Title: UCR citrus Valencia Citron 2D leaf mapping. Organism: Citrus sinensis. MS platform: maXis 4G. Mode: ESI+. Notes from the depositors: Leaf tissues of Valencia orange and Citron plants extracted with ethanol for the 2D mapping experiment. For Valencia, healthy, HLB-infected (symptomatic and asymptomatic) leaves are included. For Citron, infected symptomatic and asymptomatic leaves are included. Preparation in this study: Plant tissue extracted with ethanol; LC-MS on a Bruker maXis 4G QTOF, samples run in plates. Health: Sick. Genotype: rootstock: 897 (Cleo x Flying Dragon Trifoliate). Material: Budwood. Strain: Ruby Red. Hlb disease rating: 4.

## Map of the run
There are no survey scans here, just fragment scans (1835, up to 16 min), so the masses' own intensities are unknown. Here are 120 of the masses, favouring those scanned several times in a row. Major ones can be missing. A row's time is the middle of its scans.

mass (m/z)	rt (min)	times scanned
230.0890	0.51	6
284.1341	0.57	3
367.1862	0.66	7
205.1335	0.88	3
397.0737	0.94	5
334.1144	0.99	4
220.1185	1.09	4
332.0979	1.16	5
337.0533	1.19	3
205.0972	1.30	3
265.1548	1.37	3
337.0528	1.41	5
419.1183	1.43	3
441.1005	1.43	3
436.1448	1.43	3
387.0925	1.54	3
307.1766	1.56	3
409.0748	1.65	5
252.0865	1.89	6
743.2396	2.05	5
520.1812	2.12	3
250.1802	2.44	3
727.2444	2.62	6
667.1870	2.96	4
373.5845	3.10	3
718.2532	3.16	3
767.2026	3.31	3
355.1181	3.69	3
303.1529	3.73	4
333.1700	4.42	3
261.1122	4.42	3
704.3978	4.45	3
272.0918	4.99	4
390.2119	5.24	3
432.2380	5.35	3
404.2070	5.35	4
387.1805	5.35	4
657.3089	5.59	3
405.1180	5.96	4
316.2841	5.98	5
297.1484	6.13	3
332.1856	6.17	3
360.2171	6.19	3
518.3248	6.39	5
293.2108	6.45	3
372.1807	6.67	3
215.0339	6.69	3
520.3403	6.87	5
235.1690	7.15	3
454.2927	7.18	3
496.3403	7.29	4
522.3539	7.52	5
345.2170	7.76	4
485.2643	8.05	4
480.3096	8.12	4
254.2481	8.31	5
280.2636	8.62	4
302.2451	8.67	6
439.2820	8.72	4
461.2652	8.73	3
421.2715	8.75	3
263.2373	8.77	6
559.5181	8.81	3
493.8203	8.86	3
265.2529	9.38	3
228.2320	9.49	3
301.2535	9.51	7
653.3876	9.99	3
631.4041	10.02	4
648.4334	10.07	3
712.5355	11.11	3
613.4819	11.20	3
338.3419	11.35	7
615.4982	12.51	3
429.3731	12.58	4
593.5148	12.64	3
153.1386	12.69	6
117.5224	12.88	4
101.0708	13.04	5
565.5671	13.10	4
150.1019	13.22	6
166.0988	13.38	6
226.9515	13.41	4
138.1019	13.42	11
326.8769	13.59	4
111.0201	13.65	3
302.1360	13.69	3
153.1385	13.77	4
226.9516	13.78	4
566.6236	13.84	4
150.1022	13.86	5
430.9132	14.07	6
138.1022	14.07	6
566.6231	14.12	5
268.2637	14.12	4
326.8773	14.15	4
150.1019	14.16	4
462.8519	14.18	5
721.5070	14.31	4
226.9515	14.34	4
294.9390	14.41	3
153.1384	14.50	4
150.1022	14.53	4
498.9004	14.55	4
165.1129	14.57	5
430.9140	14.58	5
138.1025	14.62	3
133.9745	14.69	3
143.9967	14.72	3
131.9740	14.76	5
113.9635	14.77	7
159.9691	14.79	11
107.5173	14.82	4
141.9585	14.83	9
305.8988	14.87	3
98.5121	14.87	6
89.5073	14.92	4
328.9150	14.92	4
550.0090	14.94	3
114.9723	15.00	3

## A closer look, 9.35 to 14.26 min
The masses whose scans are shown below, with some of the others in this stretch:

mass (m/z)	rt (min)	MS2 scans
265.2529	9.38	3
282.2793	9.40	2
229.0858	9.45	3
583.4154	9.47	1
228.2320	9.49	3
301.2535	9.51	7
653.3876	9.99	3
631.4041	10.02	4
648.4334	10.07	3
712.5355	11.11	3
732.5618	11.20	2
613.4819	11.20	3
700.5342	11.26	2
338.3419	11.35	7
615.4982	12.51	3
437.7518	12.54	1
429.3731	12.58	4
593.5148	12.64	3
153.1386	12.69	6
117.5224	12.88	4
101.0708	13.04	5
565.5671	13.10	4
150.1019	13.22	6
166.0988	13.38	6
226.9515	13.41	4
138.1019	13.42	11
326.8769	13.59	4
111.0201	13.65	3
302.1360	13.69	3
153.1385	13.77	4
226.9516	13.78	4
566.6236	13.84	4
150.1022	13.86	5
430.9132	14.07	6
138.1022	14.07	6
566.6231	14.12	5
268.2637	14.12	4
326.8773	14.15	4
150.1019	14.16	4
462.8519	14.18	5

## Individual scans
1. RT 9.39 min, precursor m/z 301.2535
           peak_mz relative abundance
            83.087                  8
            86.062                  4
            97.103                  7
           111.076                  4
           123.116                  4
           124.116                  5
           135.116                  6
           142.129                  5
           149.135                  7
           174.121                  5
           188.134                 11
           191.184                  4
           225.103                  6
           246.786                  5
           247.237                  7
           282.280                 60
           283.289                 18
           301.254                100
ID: Small ions: 135.116 C10H15+, 123.116 C9H15+. No formula scored well. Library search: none.

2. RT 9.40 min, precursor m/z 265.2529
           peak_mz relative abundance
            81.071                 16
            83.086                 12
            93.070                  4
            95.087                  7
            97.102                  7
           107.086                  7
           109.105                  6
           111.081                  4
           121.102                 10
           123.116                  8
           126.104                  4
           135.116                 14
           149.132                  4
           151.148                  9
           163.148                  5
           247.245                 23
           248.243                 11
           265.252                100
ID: The ion is C18H33O+. This scan alone may not settle the call.

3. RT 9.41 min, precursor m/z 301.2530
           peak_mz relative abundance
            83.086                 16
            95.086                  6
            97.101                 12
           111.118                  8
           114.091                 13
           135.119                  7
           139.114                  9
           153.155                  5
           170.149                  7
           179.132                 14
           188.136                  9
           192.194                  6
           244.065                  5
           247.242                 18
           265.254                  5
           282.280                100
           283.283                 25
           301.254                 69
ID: Best ion formula, uncertain: C21H33O+. This spectrum alone may not be enough to confirm it. Much of the strong signal is not assigned to this ion.

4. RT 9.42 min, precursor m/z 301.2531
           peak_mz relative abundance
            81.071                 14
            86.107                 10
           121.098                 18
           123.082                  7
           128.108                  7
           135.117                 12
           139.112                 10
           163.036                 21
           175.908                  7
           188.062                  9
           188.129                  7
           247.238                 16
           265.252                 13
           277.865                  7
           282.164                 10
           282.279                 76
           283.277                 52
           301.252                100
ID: Small ions: 139.112 C9H15O+, 135.117 C10H15+. No formula scored well. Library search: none.

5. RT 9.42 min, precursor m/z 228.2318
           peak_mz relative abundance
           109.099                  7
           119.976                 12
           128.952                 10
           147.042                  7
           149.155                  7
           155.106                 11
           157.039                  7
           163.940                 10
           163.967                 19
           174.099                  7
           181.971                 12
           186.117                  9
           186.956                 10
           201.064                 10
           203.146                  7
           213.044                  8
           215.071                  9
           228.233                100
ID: Best ion formula, uncertain: C14H30NO+. This scan alone may not settle the call.

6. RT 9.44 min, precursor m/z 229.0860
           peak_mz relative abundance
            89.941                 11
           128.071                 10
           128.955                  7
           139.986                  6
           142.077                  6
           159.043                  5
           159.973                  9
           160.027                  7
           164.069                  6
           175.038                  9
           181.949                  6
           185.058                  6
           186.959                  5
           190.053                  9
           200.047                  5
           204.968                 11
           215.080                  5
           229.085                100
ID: Best ion formula, uncertain: C14H13O3+.

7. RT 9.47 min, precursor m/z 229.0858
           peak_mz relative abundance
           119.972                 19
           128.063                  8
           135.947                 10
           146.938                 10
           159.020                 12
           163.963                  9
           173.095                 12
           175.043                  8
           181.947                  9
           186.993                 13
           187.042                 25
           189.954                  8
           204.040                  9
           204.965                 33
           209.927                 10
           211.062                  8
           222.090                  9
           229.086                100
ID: The ion is C14H13O3+. This scan alone may not settle the call.

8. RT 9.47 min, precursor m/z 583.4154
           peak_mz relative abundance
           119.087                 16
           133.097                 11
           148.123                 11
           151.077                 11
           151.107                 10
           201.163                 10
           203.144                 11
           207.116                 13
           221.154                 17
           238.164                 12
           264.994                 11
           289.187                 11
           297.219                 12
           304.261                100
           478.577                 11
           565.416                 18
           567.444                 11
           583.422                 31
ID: Best ion formula, uncertain: C40H55O3+. This spectrum alone may not be enough to confirm it. Much of the strong signal is not assigned to this ion.

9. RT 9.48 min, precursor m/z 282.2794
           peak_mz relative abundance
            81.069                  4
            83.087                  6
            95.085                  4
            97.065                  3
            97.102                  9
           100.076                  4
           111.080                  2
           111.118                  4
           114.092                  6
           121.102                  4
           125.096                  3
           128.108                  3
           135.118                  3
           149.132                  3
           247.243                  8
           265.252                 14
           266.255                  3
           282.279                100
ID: A weak lead: FA 18:1 amide, C18H35NO, [M+H]+. Confidence 0.51.
Peaks: 282.279 precursor | 265.252 C18H33O+ loss of NH3 | 247.243 C18H31+ loss of H2O + NH3 | 149.132 C11H17+ | 135.118 C10H15+ | 125.096 C8H13O+ loss of C10H23N | 121.102 C9H13+ | 114.092 C6H12NO+ loss of C12H24 | 111.118 C8H15+ loss of C10H21NO | 111.080 C7H11O+ loss of C11H25N | 100.076 C5H10NO+ loss of C13H26 | 97.102 C7H13+ loss of C11H23NO | 97.065 C6H9O+ loss of C12H27N | 95.085 C7H11+ loss of C11H25NO | 81.069 C6H9+

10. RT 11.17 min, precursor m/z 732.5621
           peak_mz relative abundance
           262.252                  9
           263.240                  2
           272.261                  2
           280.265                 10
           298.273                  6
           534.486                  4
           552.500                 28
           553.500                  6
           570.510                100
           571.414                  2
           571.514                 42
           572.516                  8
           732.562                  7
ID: Ion C40H78NO10+, likely [M+H]+ of C40H77NO10; structure open. Confidence 0.96. Class: Sphingolipids.
Peaks: 732.562 precursor | 570.510 C34H68NO5+ loss of C6H10O5 | 552.500 C34H66NO4+ loss of C6H12O6 | 534.486 C34H64NO3+ loss of C6H14O7 | 298.273 C18H36NO2+ | 262.252 C18H32N+

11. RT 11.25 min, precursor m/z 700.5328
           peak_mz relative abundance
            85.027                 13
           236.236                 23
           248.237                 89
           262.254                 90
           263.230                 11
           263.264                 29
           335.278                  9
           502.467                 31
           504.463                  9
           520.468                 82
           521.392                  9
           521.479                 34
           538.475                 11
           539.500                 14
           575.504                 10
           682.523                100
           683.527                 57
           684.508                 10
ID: The ion is C39H74NO9+. This scan alone may not settle the call.

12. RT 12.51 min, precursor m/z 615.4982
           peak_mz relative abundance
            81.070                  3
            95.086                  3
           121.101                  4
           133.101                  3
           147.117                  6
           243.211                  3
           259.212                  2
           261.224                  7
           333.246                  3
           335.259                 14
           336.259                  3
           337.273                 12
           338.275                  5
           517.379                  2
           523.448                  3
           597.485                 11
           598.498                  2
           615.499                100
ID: Best ion formula, uncertain: C39H67O5+.
Peaks: 615.499 precursor | 597.485 C39H65O4+ loss of H2O | 523.448 C36H59O2+ loss of C3H8O3 | 337.273 C21H37O3+ | 335.259 C21H35O3+ | 243.211 C18H27+ | 147.117 C11H15+ | 133.101 C10H13+ | 121.101 C9H13+ | 95.086 C7H11+ | 81.070 C6H9+

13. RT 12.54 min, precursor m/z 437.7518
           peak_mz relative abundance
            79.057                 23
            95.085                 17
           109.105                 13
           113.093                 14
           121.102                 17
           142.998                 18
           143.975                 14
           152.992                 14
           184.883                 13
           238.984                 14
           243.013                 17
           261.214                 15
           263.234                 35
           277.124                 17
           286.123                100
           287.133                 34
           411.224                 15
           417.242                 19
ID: Small ions: 142.998 C5H3O5+, 95.085 C7H11+. No formula scored well. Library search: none.

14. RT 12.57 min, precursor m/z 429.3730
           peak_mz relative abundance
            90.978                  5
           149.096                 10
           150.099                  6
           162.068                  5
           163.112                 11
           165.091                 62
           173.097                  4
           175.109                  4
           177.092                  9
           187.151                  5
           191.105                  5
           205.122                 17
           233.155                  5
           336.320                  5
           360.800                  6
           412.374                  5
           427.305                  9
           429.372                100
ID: The ion is C29H49O2+. Confidence 0.99.
Peaks: 429.372 precursor | 205.122 C13H17O2+ | 165.091 C10H13O2+ | 163.112 C11H15O+ | 149.096 C10H13O+

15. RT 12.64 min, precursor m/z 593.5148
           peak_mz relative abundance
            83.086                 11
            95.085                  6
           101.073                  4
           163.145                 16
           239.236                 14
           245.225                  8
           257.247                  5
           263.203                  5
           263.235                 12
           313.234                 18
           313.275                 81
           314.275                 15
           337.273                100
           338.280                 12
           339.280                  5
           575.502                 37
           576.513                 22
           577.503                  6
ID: Ion C37H69O5+, likely [M+H]+ of C37H68O5; structure open. Confidence 0.96. Class: Glycerolipids.
Peaks: 576.513 C37H68O4+• | 575.502 C37H67O4+ loss of H2O | 337.273 C21H37O3+ | 257.247 C16H33O2+ | 245.225 C18H29+ | 95.085 C7H11+ | 83.086 C6H11+

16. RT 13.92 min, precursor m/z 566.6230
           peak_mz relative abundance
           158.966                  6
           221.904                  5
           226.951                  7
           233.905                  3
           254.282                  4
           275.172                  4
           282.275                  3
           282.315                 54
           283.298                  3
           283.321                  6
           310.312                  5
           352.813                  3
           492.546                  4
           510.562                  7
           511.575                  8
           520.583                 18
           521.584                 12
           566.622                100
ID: The ion is C38H80NO+. Confidence 0.93.
Peaks: 566.622 precursor | 520.583 C36H74N+ loss of C2H6O | 510.562 C34H72NO+ loss of C4H8 | 283.298 C19H39O+ | 282.315 C19H40N+

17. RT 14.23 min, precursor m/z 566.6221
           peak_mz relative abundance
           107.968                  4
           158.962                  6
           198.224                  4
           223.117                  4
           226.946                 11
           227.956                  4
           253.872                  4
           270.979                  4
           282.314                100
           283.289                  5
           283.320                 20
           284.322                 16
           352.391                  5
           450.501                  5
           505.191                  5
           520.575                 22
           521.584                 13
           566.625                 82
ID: Best ion formula, uncertain: C38H80NO+. This scan alone may not settle the call. Confidence 0.81.
Peaks: 566.625 precursor | 282.314 C19H40N+

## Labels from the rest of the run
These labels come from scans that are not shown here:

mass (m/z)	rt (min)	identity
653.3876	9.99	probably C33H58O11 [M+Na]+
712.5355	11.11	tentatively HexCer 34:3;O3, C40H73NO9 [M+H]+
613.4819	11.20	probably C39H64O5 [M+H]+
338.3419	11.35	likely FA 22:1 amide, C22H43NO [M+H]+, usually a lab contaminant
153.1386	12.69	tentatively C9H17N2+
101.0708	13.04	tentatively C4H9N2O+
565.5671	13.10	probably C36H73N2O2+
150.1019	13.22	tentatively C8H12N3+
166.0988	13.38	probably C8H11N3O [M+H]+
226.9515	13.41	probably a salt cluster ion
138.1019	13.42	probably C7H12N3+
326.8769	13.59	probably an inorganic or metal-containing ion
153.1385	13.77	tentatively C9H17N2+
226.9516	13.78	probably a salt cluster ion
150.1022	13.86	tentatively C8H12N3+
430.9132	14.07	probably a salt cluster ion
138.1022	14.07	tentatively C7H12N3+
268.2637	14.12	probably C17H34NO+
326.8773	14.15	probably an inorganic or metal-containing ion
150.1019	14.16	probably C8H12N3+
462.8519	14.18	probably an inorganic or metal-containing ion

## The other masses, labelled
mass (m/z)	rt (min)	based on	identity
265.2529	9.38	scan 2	probably C18H33O+
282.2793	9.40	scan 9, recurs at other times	tentatively FA 18:1 amide, C18H35NO [M+H]+, usually a lab contaminant (perhaps background, or a peak's tail)
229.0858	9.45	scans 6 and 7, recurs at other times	tentatively C14H13O3+ (perhaps background, or a peak's tail)
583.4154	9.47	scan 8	tentatively C40H55O3+ (the spectrum may be mixed)
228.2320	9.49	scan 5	tentatively C14H30NO+
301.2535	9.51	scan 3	tentatively C21H33O+ (the spectrum may be mixed)
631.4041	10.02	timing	probably [M+H]+ of the molecule that gives 653.3876 (C33H58O11)
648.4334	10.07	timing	probably [M+NH4]+ of the molecule that gives 653.3876 (C33H58O11)
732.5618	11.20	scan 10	probably C40H77NO10 [M+H]+
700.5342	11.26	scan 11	probably C39H74NO9+
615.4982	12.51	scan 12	tentatively C39H67O5+
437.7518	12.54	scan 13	unlabelled
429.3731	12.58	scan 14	C29H49O2+
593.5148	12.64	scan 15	probably C37H68O5 [M+H]+
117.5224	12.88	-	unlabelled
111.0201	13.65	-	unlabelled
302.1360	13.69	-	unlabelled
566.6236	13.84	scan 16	C38H80NO+
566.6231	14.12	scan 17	tentatively C38H80NO+

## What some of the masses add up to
- At 9.99 min, 3 masses probably come from one molecule, C33H58O11: 653.3876 [M+Na]+, 631.4041 [M+H]+ and 648.4334 [M+NH4]+.